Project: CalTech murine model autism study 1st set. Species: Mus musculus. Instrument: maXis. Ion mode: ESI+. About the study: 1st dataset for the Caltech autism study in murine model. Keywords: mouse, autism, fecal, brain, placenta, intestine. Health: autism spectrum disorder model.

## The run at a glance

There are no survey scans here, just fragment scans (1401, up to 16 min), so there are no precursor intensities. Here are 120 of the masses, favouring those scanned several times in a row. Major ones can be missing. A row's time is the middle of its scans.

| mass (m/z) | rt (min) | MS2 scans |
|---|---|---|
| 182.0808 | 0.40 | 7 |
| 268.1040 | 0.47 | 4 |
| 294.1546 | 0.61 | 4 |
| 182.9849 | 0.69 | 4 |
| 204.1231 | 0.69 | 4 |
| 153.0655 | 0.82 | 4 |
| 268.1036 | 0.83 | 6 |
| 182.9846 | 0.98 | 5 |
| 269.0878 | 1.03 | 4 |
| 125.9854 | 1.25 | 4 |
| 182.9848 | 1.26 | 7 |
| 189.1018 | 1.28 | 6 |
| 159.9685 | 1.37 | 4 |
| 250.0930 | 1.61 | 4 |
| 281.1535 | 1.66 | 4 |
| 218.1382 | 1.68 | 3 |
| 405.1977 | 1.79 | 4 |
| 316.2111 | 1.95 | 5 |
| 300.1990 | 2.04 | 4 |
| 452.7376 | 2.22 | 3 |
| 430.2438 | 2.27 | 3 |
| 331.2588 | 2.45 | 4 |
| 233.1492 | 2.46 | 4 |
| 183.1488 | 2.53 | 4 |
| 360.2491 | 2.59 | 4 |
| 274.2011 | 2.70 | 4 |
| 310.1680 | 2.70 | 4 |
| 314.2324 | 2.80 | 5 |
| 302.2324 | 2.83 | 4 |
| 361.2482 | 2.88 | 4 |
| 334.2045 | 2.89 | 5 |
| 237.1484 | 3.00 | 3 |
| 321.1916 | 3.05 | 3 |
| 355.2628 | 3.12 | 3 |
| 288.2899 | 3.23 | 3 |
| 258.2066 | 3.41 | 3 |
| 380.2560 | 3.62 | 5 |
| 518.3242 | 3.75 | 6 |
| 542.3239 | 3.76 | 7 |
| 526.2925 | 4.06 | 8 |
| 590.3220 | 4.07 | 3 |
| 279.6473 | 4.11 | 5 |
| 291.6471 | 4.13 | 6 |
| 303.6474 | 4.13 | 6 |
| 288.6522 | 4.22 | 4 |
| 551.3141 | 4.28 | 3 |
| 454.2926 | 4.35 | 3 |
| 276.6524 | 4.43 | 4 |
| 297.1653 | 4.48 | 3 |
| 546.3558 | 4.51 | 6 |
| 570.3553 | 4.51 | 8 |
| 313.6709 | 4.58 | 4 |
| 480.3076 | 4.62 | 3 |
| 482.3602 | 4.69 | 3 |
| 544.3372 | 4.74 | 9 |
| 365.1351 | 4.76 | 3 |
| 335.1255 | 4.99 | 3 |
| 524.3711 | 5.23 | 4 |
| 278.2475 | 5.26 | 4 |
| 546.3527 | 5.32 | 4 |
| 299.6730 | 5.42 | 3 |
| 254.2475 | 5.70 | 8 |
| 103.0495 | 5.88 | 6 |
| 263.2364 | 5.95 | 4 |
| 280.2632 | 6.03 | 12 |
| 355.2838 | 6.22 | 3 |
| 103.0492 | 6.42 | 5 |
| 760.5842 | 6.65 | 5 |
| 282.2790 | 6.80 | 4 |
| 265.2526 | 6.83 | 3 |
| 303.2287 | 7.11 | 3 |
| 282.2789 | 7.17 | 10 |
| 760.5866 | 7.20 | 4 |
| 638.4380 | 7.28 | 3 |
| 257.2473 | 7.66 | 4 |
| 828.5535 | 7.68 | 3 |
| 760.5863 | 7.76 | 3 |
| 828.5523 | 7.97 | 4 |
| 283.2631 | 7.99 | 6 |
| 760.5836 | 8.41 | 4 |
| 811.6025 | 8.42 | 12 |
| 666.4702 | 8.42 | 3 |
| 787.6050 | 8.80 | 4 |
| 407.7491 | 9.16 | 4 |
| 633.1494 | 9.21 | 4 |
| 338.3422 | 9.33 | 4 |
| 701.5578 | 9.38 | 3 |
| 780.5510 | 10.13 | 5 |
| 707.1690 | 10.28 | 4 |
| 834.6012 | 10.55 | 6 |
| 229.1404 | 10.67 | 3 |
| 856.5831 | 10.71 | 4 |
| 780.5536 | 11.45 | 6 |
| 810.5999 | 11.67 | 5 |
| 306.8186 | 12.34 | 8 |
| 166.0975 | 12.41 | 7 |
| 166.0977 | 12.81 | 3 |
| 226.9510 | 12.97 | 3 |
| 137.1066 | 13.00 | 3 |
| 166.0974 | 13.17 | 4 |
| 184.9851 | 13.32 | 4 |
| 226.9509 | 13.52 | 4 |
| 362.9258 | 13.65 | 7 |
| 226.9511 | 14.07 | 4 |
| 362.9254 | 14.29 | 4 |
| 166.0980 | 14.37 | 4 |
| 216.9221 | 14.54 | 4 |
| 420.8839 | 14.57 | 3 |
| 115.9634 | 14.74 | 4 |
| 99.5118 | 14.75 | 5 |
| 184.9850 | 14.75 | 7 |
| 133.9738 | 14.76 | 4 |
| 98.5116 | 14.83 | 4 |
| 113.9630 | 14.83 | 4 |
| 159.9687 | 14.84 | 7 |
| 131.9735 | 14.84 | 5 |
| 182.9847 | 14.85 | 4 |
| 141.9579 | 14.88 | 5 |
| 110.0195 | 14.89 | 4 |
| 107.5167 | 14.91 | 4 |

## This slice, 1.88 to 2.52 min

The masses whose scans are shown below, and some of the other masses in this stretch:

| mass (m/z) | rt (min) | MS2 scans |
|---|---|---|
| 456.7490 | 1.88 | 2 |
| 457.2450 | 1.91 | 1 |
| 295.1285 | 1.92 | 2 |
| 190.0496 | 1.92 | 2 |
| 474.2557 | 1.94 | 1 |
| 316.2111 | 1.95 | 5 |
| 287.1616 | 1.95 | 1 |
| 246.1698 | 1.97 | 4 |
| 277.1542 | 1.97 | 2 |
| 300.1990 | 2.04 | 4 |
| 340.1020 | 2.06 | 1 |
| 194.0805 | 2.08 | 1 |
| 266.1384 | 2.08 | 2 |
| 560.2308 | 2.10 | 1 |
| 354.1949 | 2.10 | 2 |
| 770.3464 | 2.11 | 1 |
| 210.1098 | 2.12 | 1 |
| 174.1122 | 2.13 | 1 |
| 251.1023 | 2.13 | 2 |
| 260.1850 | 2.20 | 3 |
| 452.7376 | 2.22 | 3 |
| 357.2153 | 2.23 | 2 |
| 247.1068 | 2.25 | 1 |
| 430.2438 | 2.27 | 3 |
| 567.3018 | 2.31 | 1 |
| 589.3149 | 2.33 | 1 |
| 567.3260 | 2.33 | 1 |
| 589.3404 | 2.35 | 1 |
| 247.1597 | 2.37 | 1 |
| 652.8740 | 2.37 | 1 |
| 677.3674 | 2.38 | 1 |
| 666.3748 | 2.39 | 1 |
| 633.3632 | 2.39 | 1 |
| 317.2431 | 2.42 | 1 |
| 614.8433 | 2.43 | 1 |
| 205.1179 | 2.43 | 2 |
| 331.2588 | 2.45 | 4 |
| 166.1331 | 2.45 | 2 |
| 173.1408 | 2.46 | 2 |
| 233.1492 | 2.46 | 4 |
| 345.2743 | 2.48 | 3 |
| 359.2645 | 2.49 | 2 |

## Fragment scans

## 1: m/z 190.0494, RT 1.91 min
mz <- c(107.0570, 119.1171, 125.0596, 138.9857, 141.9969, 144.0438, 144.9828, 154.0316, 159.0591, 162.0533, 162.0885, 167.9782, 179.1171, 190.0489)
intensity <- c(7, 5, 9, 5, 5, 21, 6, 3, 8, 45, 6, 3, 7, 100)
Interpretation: Ion C10H8NO3+, likely [M+H]+ of C10H7NO3; structure open. Confidence 0.95.
Ranked candidates for C10H7NO3 [M+H]+:
  8-hydroxy-2-quinolinecarboxylic acid, O=C(O)c1ccc2cccc(O)c2n1, p=7%
  Kynurenic acid, O=C(O)c1cc(=O)c2ccccc2[nH]1, p=3%
  not listed, p=90%
Peak formulas, by exact mass:
  190.0489 precursor
  162.0533 C9H8NO2+ (CO lost)
  144.0438 C9H6NO+ (CH2O2 lost)

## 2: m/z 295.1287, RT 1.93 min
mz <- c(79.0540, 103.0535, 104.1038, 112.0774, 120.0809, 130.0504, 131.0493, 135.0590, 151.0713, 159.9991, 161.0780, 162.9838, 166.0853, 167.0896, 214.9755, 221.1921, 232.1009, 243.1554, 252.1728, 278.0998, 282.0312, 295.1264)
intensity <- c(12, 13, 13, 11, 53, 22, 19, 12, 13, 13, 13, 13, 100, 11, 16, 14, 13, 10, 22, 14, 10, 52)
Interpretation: Tentatively Glutamylphenylalanine, NC(CCC(=O)NC(Cc1ccccc1)C(=O)O)C(=O)O (C14H18N2O5, [M+H]+). Confidence 0.58. Class: Carboxylic acids and derivatives.
Ranked candidates for C14H18N2O5 [M+H]+:
  Glutamylphenylalanine, NC(CCC(=O)NC(Cc1ccccc1)C(=O)O)C(=O)O, p=58%
  not listed, p=42%
Peak formulas, by exact mass:
  295.1264 precursor
  278.0998 C14H16NO5+ (NH3 lost)
  166.0853 C9H12NO2+
  151.0713 C4H11N2O4+
  131.0493 C9H7O+
  130.0504 C5H8NO3+
  120.0809 C8H10N+
  103.0535 C8H7+
  79.0540 C6H7+

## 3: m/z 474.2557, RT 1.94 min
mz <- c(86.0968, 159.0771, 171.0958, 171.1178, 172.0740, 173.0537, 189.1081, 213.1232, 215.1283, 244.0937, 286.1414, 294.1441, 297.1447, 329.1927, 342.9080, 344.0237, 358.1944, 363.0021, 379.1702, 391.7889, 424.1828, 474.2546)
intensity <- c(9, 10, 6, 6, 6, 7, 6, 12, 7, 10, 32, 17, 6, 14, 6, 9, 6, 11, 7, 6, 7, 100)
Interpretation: By mass alone: 173.0537 C6H9N2O4+, 86.0968 C5H12N+. Often a marker: 86.0968 (leucine or isoleucine immonium); isomers are possible.

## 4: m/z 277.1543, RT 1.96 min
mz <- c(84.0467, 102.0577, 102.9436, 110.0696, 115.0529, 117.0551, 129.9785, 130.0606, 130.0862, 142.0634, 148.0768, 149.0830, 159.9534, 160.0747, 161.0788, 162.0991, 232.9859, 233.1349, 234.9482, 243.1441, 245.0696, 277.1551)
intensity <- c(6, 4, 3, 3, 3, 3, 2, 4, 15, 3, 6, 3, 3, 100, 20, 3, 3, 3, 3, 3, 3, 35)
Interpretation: Ion C15H21N2O3+, likely [M+H]+ of C15H20N2O3; structure open. Confidence 0.98. Class: Indoles and derivatives.
Peak formulas, by exact mass:
  277.1551 precursor
  160.0747 C10H10NO+
  130.0862 C6H12NO2+

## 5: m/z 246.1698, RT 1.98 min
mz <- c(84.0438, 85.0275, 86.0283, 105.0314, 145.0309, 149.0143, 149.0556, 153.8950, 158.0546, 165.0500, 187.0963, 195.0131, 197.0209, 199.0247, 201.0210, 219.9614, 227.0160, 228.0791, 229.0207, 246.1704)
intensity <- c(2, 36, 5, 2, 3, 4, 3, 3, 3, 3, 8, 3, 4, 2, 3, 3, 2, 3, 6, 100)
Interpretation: The ion is C12H24NO4+. Confidence 0.97.
Peak formulas, by exact mass:
  246.1704 precursor
  187.0963 C9H15O4+ (C3H9N lost)
  85.0275 C4H5O2+
  84.0438 C4H6NO+

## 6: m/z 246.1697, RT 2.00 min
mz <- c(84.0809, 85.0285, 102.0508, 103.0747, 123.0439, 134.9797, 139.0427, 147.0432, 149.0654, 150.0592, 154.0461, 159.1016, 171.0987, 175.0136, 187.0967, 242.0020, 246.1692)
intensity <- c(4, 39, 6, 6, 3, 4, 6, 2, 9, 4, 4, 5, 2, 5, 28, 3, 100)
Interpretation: The ion is C12H24NO4+. Confidence 0.99.
Peak formulas, by exact mass:
  246.1692 precursor
  187.0967 C9H15O4+ (C3H9N lost)
  159.1016 C8H15O3+ (C4H9NO lost)
  123.0439 C7H7O2+
  103.0747 C5H11O2+
  85.0285 C4H5O2+
  84.0809 C5H10N+

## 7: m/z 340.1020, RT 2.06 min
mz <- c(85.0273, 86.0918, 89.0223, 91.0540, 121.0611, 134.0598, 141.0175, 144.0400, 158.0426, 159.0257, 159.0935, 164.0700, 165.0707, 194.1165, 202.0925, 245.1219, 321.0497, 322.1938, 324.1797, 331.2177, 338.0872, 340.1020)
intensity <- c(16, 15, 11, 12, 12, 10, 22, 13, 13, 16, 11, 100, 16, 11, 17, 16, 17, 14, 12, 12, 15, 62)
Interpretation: Best ion formula, uncertain: C15H18NO8+.

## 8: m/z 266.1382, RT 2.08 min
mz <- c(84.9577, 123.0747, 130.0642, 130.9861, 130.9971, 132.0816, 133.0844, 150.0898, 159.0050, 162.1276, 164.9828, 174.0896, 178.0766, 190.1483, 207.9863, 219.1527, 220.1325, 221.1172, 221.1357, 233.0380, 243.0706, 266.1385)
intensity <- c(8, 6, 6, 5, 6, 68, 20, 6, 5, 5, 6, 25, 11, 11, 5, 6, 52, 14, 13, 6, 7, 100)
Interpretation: The ion is C14H20NO4+.

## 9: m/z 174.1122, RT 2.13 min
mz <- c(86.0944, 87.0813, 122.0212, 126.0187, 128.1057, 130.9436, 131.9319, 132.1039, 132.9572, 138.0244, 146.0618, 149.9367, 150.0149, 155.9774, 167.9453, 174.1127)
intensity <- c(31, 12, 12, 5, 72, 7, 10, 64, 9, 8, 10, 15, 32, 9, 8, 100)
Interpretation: Best ion formula, uncertain: C8H16NO3+. The call may need more than this one scan.

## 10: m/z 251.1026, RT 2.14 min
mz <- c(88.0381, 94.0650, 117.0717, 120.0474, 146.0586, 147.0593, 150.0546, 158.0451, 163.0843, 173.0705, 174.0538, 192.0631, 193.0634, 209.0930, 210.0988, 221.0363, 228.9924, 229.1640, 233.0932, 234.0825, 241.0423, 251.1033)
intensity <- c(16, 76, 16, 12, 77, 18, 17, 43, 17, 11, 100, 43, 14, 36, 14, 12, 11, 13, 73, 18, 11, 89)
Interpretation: Likely 2-acetamido-4-(2-aminophenyl)-4-oxobutanoic acid, CC(=O)NC(CC(=O)c1ccccc1N)C(=O)O (C12H14N2O4, [M+H]+). Confidence 0.76.
Ranked candidates for C12H14N2O4 [M+H]+:
  2-acetamido-4-(2-aminophenyl)-4-oxobutanoic acid, CC(=O)NC(CC(=O)c1ccccc1N)C(=O)O, p=76%
  2-acetamido-4-anilino-4-oxobutanoic acid, CC(=O)NC(CC(=O)Nc1ccccc1)C(=O)O, p=4%
  not listed, p=20%
Peak formulas, by exact mass:
  251.1033 precursor
  174.0538 C10H8NO2+ (C2H7NO2 lost)
  173.0705 C10H9N2O+ (C2H6O3 lost)
  158.0451 C6H8NO4+ from *C(=O)CC(NC(C)=O)C(=O)O
  150.0546 C8H8NO2+
  146.0586 C9H8NO+
  94.0650 C6H8N+ from *c1ccccc1N
  88.0381 C3H6NO2+

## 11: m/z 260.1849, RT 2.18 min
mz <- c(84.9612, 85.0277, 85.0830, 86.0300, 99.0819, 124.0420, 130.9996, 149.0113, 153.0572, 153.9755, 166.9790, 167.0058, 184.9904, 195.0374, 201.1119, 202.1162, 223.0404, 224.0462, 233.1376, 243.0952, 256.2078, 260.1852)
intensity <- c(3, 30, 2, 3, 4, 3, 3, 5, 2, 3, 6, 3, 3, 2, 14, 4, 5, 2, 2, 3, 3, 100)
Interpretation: The ion is C13H26NO4+. Confidence 0.99. Class: Fatty Acyls.
Peak formulas, by exact mass:
  260.1852 precursor
  201.1119 C10H17O4+ (C3H9N lost)
  85.0277 C4H5O2+

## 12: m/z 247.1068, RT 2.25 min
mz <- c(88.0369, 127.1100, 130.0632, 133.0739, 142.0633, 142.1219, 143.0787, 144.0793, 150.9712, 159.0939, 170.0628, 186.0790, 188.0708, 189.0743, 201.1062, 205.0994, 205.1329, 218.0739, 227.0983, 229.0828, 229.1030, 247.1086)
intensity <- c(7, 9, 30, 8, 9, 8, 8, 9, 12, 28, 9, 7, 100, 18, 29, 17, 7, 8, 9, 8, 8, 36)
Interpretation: [M+H]+ of C13H14N2O3; a weak lead is N-Acetyltryptophan, CC(=O)NC(Cc1c[nH]c2ccccc12)C(=O)O or something close to it.

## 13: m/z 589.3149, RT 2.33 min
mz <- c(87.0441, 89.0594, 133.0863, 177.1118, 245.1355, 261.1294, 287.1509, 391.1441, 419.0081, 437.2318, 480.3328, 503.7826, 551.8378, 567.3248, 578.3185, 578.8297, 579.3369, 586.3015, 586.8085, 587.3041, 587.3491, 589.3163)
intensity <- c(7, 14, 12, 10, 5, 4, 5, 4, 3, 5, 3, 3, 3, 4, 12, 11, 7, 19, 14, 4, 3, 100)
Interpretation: By mass alone: 89.0594 C4H9O2+, 87.0441 C4H7O2+. Often a marker: 89.0594 (polyethylene glycol unit); isomers are possible.

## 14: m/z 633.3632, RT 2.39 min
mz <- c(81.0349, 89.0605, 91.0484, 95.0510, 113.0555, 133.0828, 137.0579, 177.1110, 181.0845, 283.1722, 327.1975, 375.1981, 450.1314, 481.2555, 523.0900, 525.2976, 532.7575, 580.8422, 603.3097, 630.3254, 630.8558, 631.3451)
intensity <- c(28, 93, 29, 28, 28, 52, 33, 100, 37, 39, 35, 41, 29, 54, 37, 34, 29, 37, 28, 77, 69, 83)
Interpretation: Best ion formula, uncertain: C35H53O10+.

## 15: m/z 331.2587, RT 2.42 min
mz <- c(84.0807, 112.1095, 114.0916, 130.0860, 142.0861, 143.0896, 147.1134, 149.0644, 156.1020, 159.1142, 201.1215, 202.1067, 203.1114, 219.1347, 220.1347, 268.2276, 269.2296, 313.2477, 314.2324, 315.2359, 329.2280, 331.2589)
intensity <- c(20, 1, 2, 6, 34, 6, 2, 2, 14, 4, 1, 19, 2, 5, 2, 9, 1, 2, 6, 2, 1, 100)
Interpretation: The ion is C17H35N2O4+. Confidence 0.99. Class: Carboxylic acids and derivatives.
Peak formulas, by exact mass:
  331.2589 precursor
  314.2324 C17H32NO4+ (NH3 lost)
  313.2477 C17H33N2O3+ (H2O lost)
  268.2276 C16H30NO2+ (CH5NO2 lost)
  202.1067 C9H16NO4+
  201.1215 C9H17N2O3+
  156.1020 C8H14NO2+
  142.0861 C7H12NO2+
  130.0860 C6H12NO2+
  114.0916 C6H12NO+
  84.0807 C5H10N+

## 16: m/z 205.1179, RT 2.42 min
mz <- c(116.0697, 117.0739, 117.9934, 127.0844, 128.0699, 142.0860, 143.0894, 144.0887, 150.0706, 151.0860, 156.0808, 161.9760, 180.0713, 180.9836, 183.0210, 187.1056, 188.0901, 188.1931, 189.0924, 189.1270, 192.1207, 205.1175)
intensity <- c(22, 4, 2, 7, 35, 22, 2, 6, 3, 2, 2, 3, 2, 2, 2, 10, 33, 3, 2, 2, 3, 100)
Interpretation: Ion C8H17N2O4+, likely [M+H]+ of C8H16N2O4; structure open. Confidence 0.96. Class: Carboxylic acids and derivatives.
Ranked candidates for C8H16N2O4 [M+H]+:
  5-amino-2-(2-carboxyethylamino)pentanoic acid, NCCCC(NCCC(=O)O)C(=O)O, p=43%
  2-amino-5-(2-carboxyethylamino)pentanoic acid, NC(CCCNCCC(=O)O)C(=O)O, p=9%
  NCCCNC(CCC(=O)O)C(=O)O, p=7%
  Octopinic acid, CC(NC(CCCN)C(=O)O)C(=O)O, p=3%
  not listed, p=38%
Peak formulas, by exact mass:
  205.1175 precursor
  188.0901 C8H14NO4+ (NH3 lost)
  187.1056 C8H15N2O3+ (H2O lost)
  151.0860 C8H11N2O+ (3 H2O lost)
  142.0860 C7H12NO2+ (CH5NO2 lost)
  128.0699 C6H10NO2+ (C2H7NO2 lost)
  116.0697 C5H10NO2+ (C3H7NO2 lost)

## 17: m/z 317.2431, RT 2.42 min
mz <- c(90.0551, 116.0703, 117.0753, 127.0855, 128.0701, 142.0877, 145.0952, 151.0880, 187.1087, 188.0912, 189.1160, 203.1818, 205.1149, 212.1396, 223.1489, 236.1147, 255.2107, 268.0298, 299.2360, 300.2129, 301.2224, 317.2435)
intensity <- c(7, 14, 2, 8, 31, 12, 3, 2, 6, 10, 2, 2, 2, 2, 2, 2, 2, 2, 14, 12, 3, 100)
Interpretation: Ion C16H33N2O4+, likely [M+H]+ of C16H32N2O4; structure open. Confidence 0.82.
Ranked candidates for C16H32N2O4 [M+H]+:
  CC(C)(C)OC(=O)CCN(CCN)CCC(=O)OC(C)(C)C, p=20%
  not listed, p=80%
Peak formulas, by exact mass:
  317.2435 precursor
  188.0912 C8H14NO4+
  128.0701 C6H10NO2+
  127.0855 C6H11N2O+
  116.0703 C5H10NO2+
  90.0551 C3H8NO2+

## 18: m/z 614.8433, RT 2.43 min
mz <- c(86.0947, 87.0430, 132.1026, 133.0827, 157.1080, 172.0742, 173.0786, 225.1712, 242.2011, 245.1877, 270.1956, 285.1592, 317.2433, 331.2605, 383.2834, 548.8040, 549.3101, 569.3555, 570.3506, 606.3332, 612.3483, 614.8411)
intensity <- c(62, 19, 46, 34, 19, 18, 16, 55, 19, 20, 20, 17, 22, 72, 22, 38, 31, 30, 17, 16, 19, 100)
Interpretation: By mass alone: 87.0430 C4H7O2+.

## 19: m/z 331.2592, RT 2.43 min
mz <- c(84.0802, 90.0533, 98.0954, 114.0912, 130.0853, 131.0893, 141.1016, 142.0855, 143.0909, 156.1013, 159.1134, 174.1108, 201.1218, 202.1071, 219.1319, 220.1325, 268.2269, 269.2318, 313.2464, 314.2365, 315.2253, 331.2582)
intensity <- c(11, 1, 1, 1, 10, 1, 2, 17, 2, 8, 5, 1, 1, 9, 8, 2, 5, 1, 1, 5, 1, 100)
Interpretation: The ion is C17H35N2O4+. Confidence 0.99. Class: Carboxylic acids and derivatives.
Peak formulas, by exact mass:
  331.2582 precursor
  315.2253 C16H31N2O4+ (CH4 lost)
  313.2464 C17H33N2O3+ (H2O lost)
  268.2269 C16H30NO2+ (CH5NO2 lost)
  219.1319 C9H19N2O4+
  202.1071 C9H16NO4+
  201.1218 C9H17N2O3+
  174.1108 C8H16NO3+
  156.1013 C8H14NO2+
  142.0855 C7H12NO2+
  141.1016 C7H13N2O+
  130.0853 C6H12NO2+
  114.0912 C6H12NO+
  98.0954 C6H12N+
  90.0533 C3H8NO2+
  84.0802 C5H10N+

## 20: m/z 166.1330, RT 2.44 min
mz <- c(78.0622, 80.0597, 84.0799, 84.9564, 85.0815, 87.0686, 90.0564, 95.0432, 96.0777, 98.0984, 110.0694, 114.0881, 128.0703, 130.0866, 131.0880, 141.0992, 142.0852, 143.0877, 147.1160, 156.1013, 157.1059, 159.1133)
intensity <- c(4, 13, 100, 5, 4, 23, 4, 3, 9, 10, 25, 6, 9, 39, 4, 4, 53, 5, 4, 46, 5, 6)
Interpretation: Best ion formula, uncertain: C9H16N3+. Some main peaks are unassigned, so the spectrum may be mixed.

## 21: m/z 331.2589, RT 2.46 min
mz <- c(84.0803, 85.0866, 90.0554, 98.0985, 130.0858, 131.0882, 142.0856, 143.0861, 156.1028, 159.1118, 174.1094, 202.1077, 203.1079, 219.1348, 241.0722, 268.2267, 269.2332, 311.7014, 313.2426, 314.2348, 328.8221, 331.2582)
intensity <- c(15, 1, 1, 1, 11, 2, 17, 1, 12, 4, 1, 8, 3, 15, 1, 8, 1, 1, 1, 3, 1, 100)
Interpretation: Ion C17H35N2O4+, likely [M+H]+ of C17H34N2O4; structure open. Confidence 0.98. Class: Carboxylic acids and derivatives.
Peak formulas, by exact mass:
  331.2582 precursor
  268.2267 C16H30NO2+ (CH5NO2 lost)
  202.1077 C9H16NO4+
  159.1118 C7H15N2O2+
  142.0856 C7H12NO2+
  130.0858 C6H12NO2+
  90.0554 C3H8NO2+
  84.0803 C5H10N+

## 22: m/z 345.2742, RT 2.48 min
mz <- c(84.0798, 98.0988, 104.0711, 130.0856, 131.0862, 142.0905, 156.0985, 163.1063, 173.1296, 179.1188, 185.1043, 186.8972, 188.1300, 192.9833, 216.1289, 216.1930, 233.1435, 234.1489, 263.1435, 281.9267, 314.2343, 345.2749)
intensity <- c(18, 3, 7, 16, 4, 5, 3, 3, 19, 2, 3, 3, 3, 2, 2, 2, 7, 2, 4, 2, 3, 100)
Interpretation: The ion is C18H37N2O4+. A better scan would help confirm this.

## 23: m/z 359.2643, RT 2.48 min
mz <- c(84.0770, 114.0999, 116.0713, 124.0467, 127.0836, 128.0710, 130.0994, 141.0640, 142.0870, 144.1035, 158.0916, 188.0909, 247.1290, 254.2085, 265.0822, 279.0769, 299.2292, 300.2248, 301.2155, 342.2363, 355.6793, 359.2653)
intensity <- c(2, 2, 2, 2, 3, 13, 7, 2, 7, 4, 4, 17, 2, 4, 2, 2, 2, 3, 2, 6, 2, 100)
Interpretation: Mass differences fit NH3 to 342.2363. By mass alone: 128.0710 C6H10NO2+, 116.0713 C5H10NO2+.

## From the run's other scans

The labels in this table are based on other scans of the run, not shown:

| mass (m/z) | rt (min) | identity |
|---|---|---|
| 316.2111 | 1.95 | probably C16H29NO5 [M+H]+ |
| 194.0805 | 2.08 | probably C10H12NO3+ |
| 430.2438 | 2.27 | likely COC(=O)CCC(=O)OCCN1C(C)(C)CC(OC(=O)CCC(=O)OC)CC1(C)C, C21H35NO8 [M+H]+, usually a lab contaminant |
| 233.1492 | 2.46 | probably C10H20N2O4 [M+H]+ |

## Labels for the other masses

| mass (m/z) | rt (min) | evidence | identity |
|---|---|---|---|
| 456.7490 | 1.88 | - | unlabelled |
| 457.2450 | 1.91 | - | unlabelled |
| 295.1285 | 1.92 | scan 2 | tentatively Glutamylphenylalanine, C14H18N2O5 [M+H]+ |
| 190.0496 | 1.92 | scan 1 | probably C10H7NO3 [M+H]+ |
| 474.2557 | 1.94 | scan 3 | unlabelled |
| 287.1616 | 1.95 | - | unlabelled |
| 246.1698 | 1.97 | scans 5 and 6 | C12H24NO4+ |
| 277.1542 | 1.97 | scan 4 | probably C15H20N2O3 [M+H]+ |
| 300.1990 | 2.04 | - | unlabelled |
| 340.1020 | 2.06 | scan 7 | tentatively C15H18NO8+ |
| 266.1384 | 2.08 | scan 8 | probably C14H20NO4+ |
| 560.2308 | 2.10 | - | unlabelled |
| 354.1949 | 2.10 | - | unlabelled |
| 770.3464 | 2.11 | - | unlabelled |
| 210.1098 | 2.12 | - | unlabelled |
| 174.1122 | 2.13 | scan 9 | tentatively C8H16NO3+ |
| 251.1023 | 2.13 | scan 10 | likely 2-acetamido-4-(2-aminophenyl)-4-oxobutanoic acid, C12H14N2O4 [M+H]+ |
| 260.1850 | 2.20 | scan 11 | C13H26NO4+ |
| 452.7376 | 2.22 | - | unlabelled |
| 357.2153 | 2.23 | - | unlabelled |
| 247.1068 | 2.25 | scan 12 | tentatively N-Acetyltryptophan or an isomer, C13H14N2O3 [M+H]+ |
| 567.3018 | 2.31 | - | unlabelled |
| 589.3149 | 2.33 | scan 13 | unlabelled |
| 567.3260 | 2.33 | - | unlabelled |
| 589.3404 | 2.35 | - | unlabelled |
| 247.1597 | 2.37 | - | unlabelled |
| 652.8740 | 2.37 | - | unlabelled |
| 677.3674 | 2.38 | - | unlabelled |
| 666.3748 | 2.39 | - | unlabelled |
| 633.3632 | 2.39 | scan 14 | tentatively C35H53O10+ |
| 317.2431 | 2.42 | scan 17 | probably C16H32N2O4 [M+H]+ |
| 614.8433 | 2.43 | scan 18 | unlabelled |
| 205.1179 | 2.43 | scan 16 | probably C8H16N2O4 [M+H]+ |
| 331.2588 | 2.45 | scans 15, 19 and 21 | probably C17H34N2O4 [M+H]+ |
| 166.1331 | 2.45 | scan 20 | tentatively C9H16N3+ (the spectrum may be mixed) |
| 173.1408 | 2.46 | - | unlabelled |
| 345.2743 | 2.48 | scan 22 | probably C18H37N2O4+ |
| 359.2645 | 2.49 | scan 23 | unlabelled |